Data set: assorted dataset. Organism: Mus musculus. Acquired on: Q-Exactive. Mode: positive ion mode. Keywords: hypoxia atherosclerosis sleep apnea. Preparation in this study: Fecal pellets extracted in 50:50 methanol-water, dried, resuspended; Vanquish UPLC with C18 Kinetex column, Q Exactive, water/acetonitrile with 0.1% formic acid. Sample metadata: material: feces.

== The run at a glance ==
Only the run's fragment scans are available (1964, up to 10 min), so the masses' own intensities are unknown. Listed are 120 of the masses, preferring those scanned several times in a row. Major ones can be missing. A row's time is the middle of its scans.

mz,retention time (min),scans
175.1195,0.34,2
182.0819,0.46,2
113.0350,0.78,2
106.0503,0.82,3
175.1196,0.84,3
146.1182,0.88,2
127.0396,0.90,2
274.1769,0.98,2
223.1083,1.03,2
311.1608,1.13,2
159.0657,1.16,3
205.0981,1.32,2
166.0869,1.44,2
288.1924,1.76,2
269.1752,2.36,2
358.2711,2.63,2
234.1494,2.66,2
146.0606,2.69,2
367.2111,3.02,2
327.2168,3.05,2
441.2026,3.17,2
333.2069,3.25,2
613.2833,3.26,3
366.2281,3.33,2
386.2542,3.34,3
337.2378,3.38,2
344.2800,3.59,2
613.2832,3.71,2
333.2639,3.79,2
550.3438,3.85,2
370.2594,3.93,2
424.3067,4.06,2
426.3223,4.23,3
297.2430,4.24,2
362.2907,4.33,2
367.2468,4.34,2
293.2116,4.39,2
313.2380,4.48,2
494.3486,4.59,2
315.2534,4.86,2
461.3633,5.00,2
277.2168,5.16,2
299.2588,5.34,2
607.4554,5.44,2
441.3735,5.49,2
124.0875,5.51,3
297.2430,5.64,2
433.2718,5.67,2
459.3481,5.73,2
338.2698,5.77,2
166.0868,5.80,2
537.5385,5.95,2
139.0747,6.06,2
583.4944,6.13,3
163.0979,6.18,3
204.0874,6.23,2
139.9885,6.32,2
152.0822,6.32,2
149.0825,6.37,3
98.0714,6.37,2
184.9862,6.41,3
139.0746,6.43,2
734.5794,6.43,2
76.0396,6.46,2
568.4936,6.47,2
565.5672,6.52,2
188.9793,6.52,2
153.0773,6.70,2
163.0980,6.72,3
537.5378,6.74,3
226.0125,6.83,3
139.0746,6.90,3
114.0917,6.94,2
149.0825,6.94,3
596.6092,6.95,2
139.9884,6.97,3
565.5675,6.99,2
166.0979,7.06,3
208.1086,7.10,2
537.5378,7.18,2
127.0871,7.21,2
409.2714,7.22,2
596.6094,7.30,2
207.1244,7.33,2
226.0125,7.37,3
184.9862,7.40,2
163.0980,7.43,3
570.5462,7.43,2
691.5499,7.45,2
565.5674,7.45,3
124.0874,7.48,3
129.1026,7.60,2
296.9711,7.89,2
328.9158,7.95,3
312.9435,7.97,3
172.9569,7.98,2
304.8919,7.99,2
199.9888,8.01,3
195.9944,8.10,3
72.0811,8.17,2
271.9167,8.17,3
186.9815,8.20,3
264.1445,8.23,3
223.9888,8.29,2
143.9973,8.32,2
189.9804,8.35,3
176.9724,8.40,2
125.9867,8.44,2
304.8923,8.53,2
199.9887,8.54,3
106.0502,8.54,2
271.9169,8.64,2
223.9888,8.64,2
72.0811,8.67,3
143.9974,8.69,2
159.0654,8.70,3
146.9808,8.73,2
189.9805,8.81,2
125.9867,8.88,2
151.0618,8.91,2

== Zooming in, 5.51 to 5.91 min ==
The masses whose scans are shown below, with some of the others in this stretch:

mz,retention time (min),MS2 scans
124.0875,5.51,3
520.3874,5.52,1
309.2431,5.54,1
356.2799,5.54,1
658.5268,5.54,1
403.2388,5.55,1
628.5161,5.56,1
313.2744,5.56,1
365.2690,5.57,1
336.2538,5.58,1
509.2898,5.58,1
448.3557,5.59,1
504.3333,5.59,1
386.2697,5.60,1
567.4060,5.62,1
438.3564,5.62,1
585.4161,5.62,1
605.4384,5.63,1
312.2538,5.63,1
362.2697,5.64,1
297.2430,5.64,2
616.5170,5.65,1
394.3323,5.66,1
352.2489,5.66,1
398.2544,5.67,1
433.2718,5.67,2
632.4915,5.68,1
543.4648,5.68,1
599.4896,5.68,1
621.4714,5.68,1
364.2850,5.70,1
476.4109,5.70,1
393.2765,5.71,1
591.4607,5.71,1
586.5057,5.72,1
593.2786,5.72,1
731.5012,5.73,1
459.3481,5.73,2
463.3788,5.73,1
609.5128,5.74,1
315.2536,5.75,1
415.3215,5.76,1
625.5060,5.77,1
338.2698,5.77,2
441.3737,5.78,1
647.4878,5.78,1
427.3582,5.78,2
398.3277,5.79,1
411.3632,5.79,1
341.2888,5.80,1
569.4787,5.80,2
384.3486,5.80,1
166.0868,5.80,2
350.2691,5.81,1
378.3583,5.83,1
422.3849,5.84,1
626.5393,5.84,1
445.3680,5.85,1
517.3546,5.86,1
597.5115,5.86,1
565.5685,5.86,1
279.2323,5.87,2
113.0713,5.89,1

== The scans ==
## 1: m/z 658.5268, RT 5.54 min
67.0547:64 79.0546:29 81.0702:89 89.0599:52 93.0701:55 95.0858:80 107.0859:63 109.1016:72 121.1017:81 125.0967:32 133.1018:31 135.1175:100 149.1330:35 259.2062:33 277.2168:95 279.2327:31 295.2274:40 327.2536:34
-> Ion C37H72NO8+, likely [M+NH4]+ of C37H68O8; structure open. (p = 0.94).
Peaks: 327.2536 C19H35O4+; 295.2274 C18H31O3+; 279.2327 C18H31O2+; 277.2168 C18H29O2+; 259.2062 C18H27O+; 149.1330 C11H17+; 135.1175 C10H15+; 133.1018 C10H13+; 125.0967 C8H13O+; 109.1016 C8H13+; 107.0859 C8H11+; 95.0858 C7H11+; 93.0701 C7H9+; 81.0702 C6H9+; 79.0546 C6H7+; 67.0547 C5H7+

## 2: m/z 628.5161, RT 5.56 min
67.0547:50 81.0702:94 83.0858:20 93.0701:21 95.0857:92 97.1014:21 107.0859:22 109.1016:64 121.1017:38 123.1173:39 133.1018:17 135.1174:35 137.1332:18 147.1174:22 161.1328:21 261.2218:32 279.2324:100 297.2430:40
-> Composition C36H70NO7+; not identified further. (p = 0.95).
Peaks: 297.2430 C18H33O3+; 279.2324 C18H31O2+; 261.2218 C18H29O+; 161.1328 C12H17+; 147.1174 C11H15+; 137.1332 C10H17+; 135.1174 C10H15+; 133.1018 C10H13+; 123.1173 C9H15+; 109.1016 C8H13+; 107.0859 C8H11+; 97.1014 C7H13+; 95.0857 C7H11+; 93.0701 C7H9+; 83.0858 C6H11+; 81.0702 C6H9+; 67.0547 C5H7+

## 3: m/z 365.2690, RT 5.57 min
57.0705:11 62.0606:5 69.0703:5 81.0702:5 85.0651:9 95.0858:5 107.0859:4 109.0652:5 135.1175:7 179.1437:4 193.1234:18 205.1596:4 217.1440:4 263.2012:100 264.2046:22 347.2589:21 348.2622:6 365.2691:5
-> Composition C22H37O4+; not identified further. (p = 0.97).
Peaks: 365.2691 C22H37O4+ precursor; 347.2589 C22H35O3+ (H2O lost); 263.2012 C17H27O2+; 217.1440 C11H21O4+; 193.1234 C12H17O2+; 135.1175 C10H15+; 109.0652 C7H9O+; 95.0858 C7H11+; 85.0651 C5H9O+; 81.0702 C6H9+; 69.0703 C5H9+; 57.0705 C4H9+

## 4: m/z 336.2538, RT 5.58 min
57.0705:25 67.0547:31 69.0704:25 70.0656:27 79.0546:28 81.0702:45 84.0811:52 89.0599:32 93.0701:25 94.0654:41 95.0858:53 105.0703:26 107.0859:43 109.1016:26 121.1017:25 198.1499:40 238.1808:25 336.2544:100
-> Composition C20H34NO3+; not identified further. (p = 0.99).
Peaks: 336.2544 C20H34NO3+ precursor; 238.1808 C14H24NO2+ (C6H10O lost); 198.1499 C11H20NO2+; 109.1016 C8H13+; 107.0859 C8H11+; 105.0703 C8H9+; 95.0858 C7H11+; 94.0654 C6H8N+; 93.0701 C7H9+; 84.0811 C5H10N+; 81.0702 C6H9+; 79.0546 C6H7+; 70.0656 C4H8N+; 69.0704 C5H9+; 67.0547 C5H7+; 57.0705 C4H9+

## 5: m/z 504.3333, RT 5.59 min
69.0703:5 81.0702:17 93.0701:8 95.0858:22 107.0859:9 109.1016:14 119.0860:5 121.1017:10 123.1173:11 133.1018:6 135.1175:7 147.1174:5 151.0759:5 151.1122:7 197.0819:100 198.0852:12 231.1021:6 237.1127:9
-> Composition C29H46NO6+; not identified further. (p = 0.92).
Peaks: 237.1127 C13H17O4+; 231.1021 C14H15O3+; 197.0819 C10H13O4+; 151.1122 C10H15O+; 151.0759 C9H11O2+; 147.1174 C11H15+; 135.1175 C10H15+; 133.1018 C10H13+; 123.1173 C9H15+; 119.0860 C9H11+; 109.1016 C8H13+; 107.0859 C8H11+; 95.0858 C7H11+; 93.0701 C7H9+; 81.0702 C6H9+; 69.0703 C5H9+

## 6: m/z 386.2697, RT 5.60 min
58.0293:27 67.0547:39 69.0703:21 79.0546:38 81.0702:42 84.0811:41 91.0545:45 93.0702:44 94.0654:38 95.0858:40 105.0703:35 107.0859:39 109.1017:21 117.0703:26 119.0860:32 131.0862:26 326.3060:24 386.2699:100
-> Composition C24H36NO3+; not identified further. (p = 0.98).
Peaks: 386.2699 C24H36NO3+ precursor; 131.0862 C10H11+; 119.0860 C9H11+; 117.0703 C9H9+; 109.1017 C8H13+; 107.0859 C8H11+; 105.0703 C8H9+; 95.0858 C7H11+; 94.0654 C6H8N+; 93.0702 C7H9+; 91.0545 C7H7+; 84.0811 C5H10N+; 81.0702 C6H9+; 79.0546 C6H7+; 69.0703 C5H9+; 67.0547 C5H7+; 58.0293 C2H4NO+

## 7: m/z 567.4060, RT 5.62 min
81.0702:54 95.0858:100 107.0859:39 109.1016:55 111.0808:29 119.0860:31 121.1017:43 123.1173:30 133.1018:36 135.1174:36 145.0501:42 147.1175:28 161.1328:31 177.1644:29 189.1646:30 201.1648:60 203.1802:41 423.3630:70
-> Composition C36H55O5+; not identified further. (p = 0.97). Likely class: Prenol lipids.
Peaks: 423.3630 C30H47O+; 203.1802 C15H23+; 201.1648 C15H21+; 189.1646 C14H21+; 177.1644 C13H21+; 161.1328 C12H17+; 147.1175 C11H15+; 145.0501 C6H9O4+; 135.1174 C10H15+; 133.1018 C10H13+; 123.1173 C9H15+; 119.0860 C9H11+; 111.0808 C7H11O+; 109.1016 C8H13+; 107.0859 C8H11+; 95.0858 C7H11+; 81.0702 C6H9+

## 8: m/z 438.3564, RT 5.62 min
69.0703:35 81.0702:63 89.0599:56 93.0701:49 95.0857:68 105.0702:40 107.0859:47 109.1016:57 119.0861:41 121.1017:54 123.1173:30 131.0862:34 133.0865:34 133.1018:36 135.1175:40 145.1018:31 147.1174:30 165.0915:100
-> Small ions: 147.1174 C11H15+, 145.1018 C11H13+, 135.1175 C10H15+, 133.1018 C10H13+, 133.0865 C6H13O3+, 131.0862 C10H11+, 123.1173 C9H15+, 119.0861 C9H11+, 109.1016 C8H13+, 107.0859 C8H11+, 105.0702 C8H9+, 95.0857 C7H11+, 93.0701 C7H9+, 89.0599 C4H9O2+, 81.0702 C6H9+, 69.0703 C5H9+. Formula: undetermined. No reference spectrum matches.

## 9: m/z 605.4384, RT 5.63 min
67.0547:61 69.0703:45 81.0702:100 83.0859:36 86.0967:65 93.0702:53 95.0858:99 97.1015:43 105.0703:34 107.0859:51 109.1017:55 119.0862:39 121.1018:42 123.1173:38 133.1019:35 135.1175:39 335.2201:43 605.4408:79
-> Small ions: 135.1175 C10H15+, 133.1019 C10H13+, 123.1173 C9H15+, 119.0862 C9H11+, 109.1017 C8H13+, 107.0859 C8H11+, 105.0703 C8H9+, 97.1015 C7H13+, 95.0858 C7H11+, 93.0702 C7H9+, 86.0967 C5H12N+, 83.0859 C6H11+, 81.0702 C6H9+, 69.0703 C5H9+, 67.0547 C5H7+. Formula candidates: C31H61N2O9+, score 0.29. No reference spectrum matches.

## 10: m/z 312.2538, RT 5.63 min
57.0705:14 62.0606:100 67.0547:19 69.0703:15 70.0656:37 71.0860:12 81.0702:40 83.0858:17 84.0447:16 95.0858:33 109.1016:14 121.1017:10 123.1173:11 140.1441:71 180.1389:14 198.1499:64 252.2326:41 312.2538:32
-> Tentative composition C18H34NO3+. (p = 0.71).
Peaks: 312.2538 C18H34NO3+ precursor; 252.2326 C16H30NO+ (C2H4O2 lost); 198.1499 C11H20NO2+; 180.1389 C11H18NO+; 140.1441 C9H18N+; 123.1173 C9H15+; 109.1016 C8H13+; 95.0858 C7H11+; 84.0447 C4H6NO+; 83.0858 C6H11+; 81.0702 C6H9+; 71.0860 C5H11+; 70.0656 C4H8N+; 69.0703 C5H9+; 67.0547 C5H7+; 62.0606 C2H8NO+; 57.0705 C4H9+

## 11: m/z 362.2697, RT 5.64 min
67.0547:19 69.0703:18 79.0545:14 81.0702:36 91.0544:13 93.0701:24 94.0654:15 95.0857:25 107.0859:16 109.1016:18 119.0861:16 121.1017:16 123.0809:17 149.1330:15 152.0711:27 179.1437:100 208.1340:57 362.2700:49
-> Composition C22H36NO3+; not identified further. (p = 1.00).
Peaks: 362.2700 C22H36NO3+ precursor; 208.1340 C12H18NO2+; 179.1437 C12H19O+; 152.0711 C8H10NO2+; 149.1330 C11H17+; 123.0809 C8H11O+; 119.0861 C9H11+; 109.1016 C8H13+; 107.0859 C8H11+; 95.0857 C7H11+; 94.0654 C6H8N+; 93.0701 C7H9+; 91.0544 C7H7+; 81.0702 C6H9+; 79.0545 C6H7+; 69.0703 C5H9+; 67.0547 C5H7+

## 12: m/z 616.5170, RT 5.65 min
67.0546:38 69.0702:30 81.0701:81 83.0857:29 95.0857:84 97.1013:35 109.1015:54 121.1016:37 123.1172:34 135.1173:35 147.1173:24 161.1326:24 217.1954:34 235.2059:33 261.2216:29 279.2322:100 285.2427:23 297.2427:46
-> Ion C35H70NO7+, likely [M+NH4]+ of C35H66O7; structure open. (p = 0.98).
Peaks: 297.2427 C18H33O3+; 285.2427 C17H33O3+; 279.2322 C18H31O2+; 261.2216 C18H29O+; 235.2059 C16H27O+; 217.1954 C16H25+; 161.1326 C12H17+; 147.1173 C11H15+; 135.1173 C10H15+; 123.1172 C9H15+; 109.1015 C8H13+; 97.1013 C7H13+; 95.0857 C7H11+; 83.0857 C6H11+; 81.0701 C6H9+; 69.0702 C5H9+; 67.0546 C5H7+

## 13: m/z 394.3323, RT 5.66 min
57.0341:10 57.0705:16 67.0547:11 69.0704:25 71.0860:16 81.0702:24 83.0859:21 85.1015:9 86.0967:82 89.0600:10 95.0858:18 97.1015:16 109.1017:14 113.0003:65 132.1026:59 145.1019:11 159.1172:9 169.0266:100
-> Tentatively the lipid FA 18:2 amide of leucine (C24H43NO3, [M+H]+). (p = 0.62).
Peaks: 159.1172 C12H15+; 145.1019 C11H13+; 132.1026 C6H14NO2+; 109.1017 C8H13+; 97.1015 C7H13+; 95.0858 C7H11+; 86.0967 C5H12N+; 85.1015 C6H13+; 83.0859 C6H11+; 81.0702 C6H9+; 71.0860 C5H11+; 69.0704 C5H9+; 67.0547 C5H7+; 57.0705 C4H9+; 57.0341 C3H5O+

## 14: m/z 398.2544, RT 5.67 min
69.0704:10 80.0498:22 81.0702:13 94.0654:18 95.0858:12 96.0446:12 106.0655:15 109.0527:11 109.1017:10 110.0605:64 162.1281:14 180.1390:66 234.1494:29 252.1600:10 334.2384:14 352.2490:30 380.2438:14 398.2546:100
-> Composition C21H36NO6+; not identified further. (p = 0.97).
Peaks: 398.2546 C21H36NO6+ precursor; 380.2438 C21H34NO5+ (H2O lost); 352.2490 C20H34NO4+ (CH2O2 lost); 334.2384 C20H32NO3+ (CH2O2 + H2O lost); 252.1600 C14H22NO3+; 234.1494 C14H20NO2+; 180.1390 C11H18NO+; 162.1281 C11H16N+; 110.0605 C6H8NO+; 109.1017 C8H13+; 109.0527 C6H7NO+•; 106.0655 C7H8N+; 96.0446 C5H6NO+; 95.0858 C7H11+; 94.0654 C6H8N+; 81.0702 C6H9+; 80.0498 C5H6N+; 69.0704 C5H9+

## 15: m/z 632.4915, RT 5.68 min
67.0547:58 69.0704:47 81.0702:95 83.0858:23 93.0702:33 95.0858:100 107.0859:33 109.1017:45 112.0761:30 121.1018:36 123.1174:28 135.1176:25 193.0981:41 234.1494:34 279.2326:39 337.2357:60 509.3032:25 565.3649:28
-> Small ions: 135.1176 C10H15+, 123.1174 C9H15+, 112.0761 C6H10NO+, 109.1017 C8H13+, 107.0859 C8H11+, 95.0858 C7H11+, 93.0702 C7H9+, 83.0858 C6H11+, 81.0702 C6H9+, 69.0704 C5H9+, 67.0547 C5H7+. Formula: undetermined. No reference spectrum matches.

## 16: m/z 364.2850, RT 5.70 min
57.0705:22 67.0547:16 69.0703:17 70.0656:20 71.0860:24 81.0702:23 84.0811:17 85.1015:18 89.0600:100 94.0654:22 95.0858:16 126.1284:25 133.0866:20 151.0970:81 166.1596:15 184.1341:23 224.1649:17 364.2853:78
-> Composition C22H38NO3+; not identified further. (p = 0.99).
Peaks: 364.2853 C22H38NO3+ precursor; 224.1649 C13H22NO2+; 184.1341 C10H18NO2+; 166.1596 C11H20N+; 126.1284 C8H16N+; 95.0858 C7H11+; 94.0654 C6H8N+; 85.1015 C6H13+; 84.0811 C5H10N+; 81.0702 C6H9+; 71.0860 C5H11+; 70.0656 C4H8N+; 69.0703 C5H9+; 67.0547 C5H7+; 57.0705 C4H9+

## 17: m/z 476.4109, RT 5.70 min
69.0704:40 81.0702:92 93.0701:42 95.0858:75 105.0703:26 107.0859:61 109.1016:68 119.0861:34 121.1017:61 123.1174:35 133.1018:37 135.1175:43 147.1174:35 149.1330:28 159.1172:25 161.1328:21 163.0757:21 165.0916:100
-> Ion C30H54NO3+, likely [M+NH4]+ of C30H50O3; structure open. (p = 0.95). Likely class: Prenol lipids.
Peaks: 165.0916 C10H13O2+; 163.0757 C10H11O2+; 161.1328 C12H17+; 159.1172 C12H15+; 149.1330 C11H17+; 147.1174 C11H15+; 135.1175 C10H15+; 133.1018 C10H13+; 123.1174 C9H15+; 119.0861 C9H11+; 109.1016 C8H13+; 107.0859 C8H11+; 105.0703 C8H9+; 95.0858 C7H11+; 93.0701 C7H9+; 81.0702 C6H9+; 69.0704 C5H9+

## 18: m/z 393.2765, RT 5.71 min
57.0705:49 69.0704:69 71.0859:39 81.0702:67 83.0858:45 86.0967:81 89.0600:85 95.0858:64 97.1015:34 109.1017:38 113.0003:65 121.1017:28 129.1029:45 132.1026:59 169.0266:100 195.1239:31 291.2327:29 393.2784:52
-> Tentative composition C22H37N2O4+. Another ion of the same compound would help confirm this. (p = 0.58).
Peaks: 393.2784 C22H37N2O4+ precursor; 291.2327 C19H31O2+; 132.1026 C6H14NO2+; 129.1029 C6H13N2O+; 109.1017 C8H13+; 97.1015 C7H13+; 95.0858 C7H11+; 86.0967 C5H12N+; 83.0858 C6H11+; 81.0702 C6H9+; 71.0859 C5H11+; 69.0704 C5H9+; 57.0705 C4H9+

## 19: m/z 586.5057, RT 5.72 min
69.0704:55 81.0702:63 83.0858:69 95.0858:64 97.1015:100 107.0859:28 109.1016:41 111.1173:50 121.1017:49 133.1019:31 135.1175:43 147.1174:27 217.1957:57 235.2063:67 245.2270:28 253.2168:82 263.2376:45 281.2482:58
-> Tentative composition C34H68NO6+. (p = 0.68).
Peaks: 281.2482 C18H33O2+; 263.2376 C18H31O+; 253.2168 C16H29O2+; 245.2270 C18H29+; 235.2063 C16H27O+; 217.1957 C16H25+; 147.1174 C11H15+; 135.1175 C10H15+; 133.1019 C10H13+; 111.1173 C8H15+; 109.1016 C8H13+; 107.0859 C8H11+; 97.1015 C7H13+; 95.0858 C7H11+; 83.0858 C6H11+; 81.0702 C6H9+; 69.0704 C5H9+

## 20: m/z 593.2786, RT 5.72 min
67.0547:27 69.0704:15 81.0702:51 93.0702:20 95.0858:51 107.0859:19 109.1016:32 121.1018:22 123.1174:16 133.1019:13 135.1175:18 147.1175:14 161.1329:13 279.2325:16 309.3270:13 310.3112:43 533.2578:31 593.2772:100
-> Neutral losses: C2H4O2 to 533.2578. Small ions: 161.1329 C12H17+, 147.1175 C11H15+, 135.1175 C10H15+, 133.1019 C10H13+, 123.1174 C9H15+, 109.1016 C8H13+, 107.0859 C8H11+, 95.0858 C7H11+, 93.0702 C7H9+, 81.0702 C6H9+, 69.0704 C5H9+, 67.0547 C5H7+. Formula: undetermined. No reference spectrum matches.

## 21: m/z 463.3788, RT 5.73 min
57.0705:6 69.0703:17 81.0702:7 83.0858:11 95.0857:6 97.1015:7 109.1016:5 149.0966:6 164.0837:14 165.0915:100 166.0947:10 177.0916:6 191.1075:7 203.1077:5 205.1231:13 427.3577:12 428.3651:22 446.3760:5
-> [M+H]+ of C29H50O4; a weak lead is Cc1c(C)c2c(c(C)c1O)CCC(C)(CCCC(C)CCCC(C)(O)CCCC(C)(C)O)O2 or something close to it. (p = 0.51). Likely class: Prenol lipids.
Structure candidates for C29H50O4 [M+H]+, most likely first: 0.15 Cc1c(C)c2c(c(C)c1O)CCC(C)(CCCC(C)CCCC(C)(O)CCCC(C)(C)O)O2; 0.05 Cc1c(C)c2c(c(C)c1O)CCC(C)(CCCC(C)CC(O)CC(C)CCCC(C)(C)O)O2; 0.80 something else
Peaks: 428.3651 C29H48O2+•; 427.3577 C29H47O2+ (2 H2O lost); 205.1231 C13H17O2+; 203.1077 C13H15O2+; 191.1075 C12H15O2+; 177.0916 C11H13O2+; 165.0915 C10H13O2+; 164.0837 C10H12O2+•; 149.0966 C10H13O+; 109.1016 C8H13+; 97.1015 C7H13+; 95.0857 C7H11+; 83.0858 C6H11+; 81.0702 C6H9+; 69.0703 C5H9+; 57.0705 C4H9+

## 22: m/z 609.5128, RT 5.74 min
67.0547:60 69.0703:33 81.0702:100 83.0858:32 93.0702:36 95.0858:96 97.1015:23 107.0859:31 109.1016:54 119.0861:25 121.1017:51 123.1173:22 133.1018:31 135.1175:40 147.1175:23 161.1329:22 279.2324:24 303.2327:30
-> Small ions: 161.1329 C12H17+, 147.1175 C11H15+, 135.1175 C10H15+, 133.1018 C10H13+, 123.1173 C9H15+, 119.0861 C9H11+, 109.1016 C8H13+, 107.0859 C8H11+, 97.1015 C7H13+, 95.0858 C7H11+, 93.0702 C7H9+, 83.0858 C6H11+, 81.0702 C6H9+, 69.0703 C5H9+, 67.0547 C5H7+. Formula: undetermined. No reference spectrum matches.

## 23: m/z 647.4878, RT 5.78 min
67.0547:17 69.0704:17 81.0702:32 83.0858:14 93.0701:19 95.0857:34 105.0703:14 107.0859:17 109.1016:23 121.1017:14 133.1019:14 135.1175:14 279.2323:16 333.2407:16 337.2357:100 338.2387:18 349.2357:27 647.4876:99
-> Small ions: 135.1175 C10H15+, 133.1019 C10H13+, 109.1016 C8H13+, 107.0859 C8H11+, 105.0703 C8H9+, 95.0857 C7H11+, 93.0701 C7H9+, 83.0858 C6H11+, 81.0702 C6H9+, 69.0704 C5H9+, 67.0547 C5H7+. Formula candidates: C37H68NaO7+, score 0.09. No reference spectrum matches.

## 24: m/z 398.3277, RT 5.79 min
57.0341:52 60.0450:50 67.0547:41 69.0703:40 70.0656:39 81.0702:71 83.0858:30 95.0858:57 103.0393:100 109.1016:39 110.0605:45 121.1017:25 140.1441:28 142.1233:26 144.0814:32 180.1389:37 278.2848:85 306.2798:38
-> Tentative composition C23H44NO4+. (p = 0.78).
Peaks: 306.2798 C20H36NO+ (C3H8O3 lost); 278.2848 C19H36N+; 180.1389 C11H18NO+; 144.0814 C10H10N+; 142.1233 C8H16NO+; 140.1441 C9H18N+; 110.0605 C6H8NO+; 109.1016 C8H13+; 103.0393 C4H7O3+; 95.0858 C7H11+; 83.0858 C6H11+; 81.0702 C6H9+; 70.0656 C4H8N+; 69.0703 C5H9+; 67.0547 C5H7+; 60.0450 C2H6NO+; 57.0341 C3H5O+

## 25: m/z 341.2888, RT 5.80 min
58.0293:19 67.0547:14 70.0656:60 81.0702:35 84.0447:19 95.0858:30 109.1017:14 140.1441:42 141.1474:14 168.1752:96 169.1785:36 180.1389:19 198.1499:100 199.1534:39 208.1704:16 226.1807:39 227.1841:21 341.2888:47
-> Composition C20H38NO3+; not identified further. The selected precursor is its M+1 isotope peak. (p = 0.96)

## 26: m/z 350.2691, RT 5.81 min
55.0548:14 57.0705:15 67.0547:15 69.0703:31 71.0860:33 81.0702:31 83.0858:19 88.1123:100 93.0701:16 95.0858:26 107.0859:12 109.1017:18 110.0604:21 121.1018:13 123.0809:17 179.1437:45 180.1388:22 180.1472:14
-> Composition C21H36NO3+; not identified further. (p = 1.00).
Peaks: 180.1388 C11H18NO+; 179.1437 C12H19O+; 123.0809 C8H11O+; 110.0604 C6H8NO+; 109.1017 C8H13+; 107.0859 C8H11+; 95.0858 C7H11+; 93.0701 C7H9+; 88.1123 C5H14N+; 83.0858 C6H11+; 81.0702 C6H9+; 71.0860 C5H11+; 69.0703 C5H9+; 67.0547 C5H7+; 57.0705 C4H9+; 55.0548 C4H7+

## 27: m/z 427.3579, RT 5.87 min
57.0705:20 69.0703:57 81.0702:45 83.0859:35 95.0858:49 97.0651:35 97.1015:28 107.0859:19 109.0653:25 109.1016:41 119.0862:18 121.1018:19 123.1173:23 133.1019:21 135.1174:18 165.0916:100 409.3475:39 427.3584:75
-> Appears at about the same time as scan 21, and the two masses fit one molecule, C29H50O4, as [M+H]+ there and [M+H-2H2O]+ here. The ion is then C29H47O2+.
Peaks: 427.3584 C29H47O2+ precursor; 409.3475 C29H45O+ (H2O lost); 165.0916 C10H13O2+; 135.1174 C10H15+; 133.1019 C10H13+; 123.1173 C9H15+; 119.0862 C9H11+; 109.1016 C8H13+; 109.0653 C7H9O+; 107.0859 C8H11+; 97.1015 C7H13+; 97.0651 C6H9O+; 95.0858 C7H11+; 83.0859 C6H11+; 81.0702 C6H9+; 69.0703 C5H9+; 57.0705 C4H9+

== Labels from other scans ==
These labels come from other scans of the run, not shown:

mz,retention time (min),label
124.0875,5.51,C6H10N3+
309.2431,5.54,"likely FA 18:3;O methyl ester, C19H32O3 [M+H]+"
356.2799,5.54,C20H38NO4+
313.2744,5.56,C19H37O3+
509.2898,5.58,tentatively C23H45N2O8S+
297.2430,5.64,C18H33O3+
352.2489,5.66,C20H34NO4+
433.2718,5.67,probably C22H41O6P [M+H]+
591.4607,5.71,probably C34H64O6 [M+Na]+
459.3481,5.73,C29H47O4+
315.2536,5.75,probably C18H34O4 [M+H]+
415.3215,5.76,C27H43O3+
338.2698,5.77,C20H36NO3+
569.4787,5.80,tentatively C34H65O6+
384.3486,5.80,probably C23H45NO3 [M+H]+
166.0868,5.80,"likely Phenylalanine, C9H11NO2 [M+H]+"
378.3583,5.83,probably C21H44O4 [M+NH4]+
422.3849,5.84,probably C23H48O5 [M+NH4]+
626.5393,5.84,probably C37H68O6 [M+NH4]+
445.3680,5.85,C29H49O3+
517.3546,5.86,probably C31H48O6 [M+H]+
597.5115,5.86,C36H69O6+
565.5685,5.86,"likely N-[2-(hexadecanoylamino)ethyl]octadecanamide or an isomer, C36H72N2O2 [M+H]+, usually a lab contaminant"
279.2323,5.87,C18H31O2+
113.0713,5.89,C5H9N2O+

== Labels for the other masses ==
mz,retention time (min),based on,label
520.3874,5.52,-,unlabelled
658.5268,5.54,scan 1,probably C37H68O8 [M+NH4]+
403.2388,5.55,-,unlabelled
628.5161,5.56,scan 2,C36H70NO7+
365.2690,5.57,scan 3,C22H37O4+
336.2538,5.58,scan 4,C20H34NO3+
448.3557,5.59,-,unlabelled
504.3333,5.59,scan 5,C29H46NO6+
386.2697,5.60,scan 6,C24H36NO3+
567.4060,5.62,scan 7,C36H55O5+
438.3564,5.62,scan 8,unlabelled
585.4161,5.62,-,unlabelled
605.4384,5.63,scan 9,unlabelled
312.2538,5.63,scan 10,tentatively C18H34NO3+
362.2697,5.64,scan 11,C22H36NO3+
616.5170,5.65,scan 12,probably C35H66O7 [M+NH4]+
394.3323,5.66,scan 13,"tentatively FA 18:2 amide of leucine, C24H43NO3 [M+H]+"
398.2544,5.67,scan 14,C21H36NO6+
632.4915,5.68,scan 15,unlabelled
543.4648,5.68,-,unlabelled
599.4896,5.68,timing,probably [M+H]+ of the molecule that gives 616.5170 (C35H66O7)
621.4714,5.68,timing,probably [M+Na]+ of the molecule that gives 616.5170 (C35H66O7)
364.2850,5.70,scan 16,C22H38NO3+
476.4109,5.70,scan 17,probably C30H50O3 [M+NH4]+
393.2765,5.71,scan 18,tentatively C22H37N2O4+
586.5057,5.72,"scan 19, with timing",probably [M+NH4]+ of the molecule that gives 591.4607 (C34H64O6)
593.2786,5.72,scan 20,unlabelled
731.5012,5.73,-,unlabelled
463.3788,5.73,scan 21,"tentatively Cc1c(C)c2c(c(C)c1O)CCC(C)(CCCC(C)CCCC(C)(O)CCCC(C)(C)O)O2 or an isomer, C29H50O4 [M+H]+"
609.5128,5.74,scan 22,unlabelled
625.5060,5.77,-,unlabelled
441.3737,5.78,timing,probably [M+H-H2O]+ of the molecule that gives 476.4109 (C30H50O3)
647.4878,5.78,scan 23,unlabelled
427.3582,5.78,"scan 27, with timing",probably [M+H-2H2O]+ of the molecule that gives 463.3788 (C29H50O4)
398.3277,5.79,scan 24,tentatively C23H44NO4+
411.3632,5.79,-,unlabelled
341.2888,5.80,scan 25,perhaps an isotope peak of C20H38NO3+
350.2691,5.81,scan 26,C21H36NO3+

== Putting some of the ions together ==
- At 5.65 min, 3 masses probably come from one molecule, C35H66O7: 616.5170 [M+NH4]+, 599.4896 [M+H]+ and 621.4714 [M+Na]+.
- At 5.70 min, 2 masses probably come from one molecule, C30H50O3: 476.4109 [M+NH4]+ and 441.3737 [M+H-H2O]+.
- At 5.71 min, 2 masses probably come from one molecule, C34H64O6: 591.4607 [M+Na]+ and 586.5057 [M+NH4]+.
- At 5.73 min, 2 masses probably come from one molecule, tentatively Cc1c(C)c2c(c(C)c1O)CCC(C)(CCCC(C)CCCC(C)(O)CCCC(C)(C)O)O2 or an isomer (C29H50O4): 463.3788 [M+H]+ and 427.3582 [M+H-2H2O]+.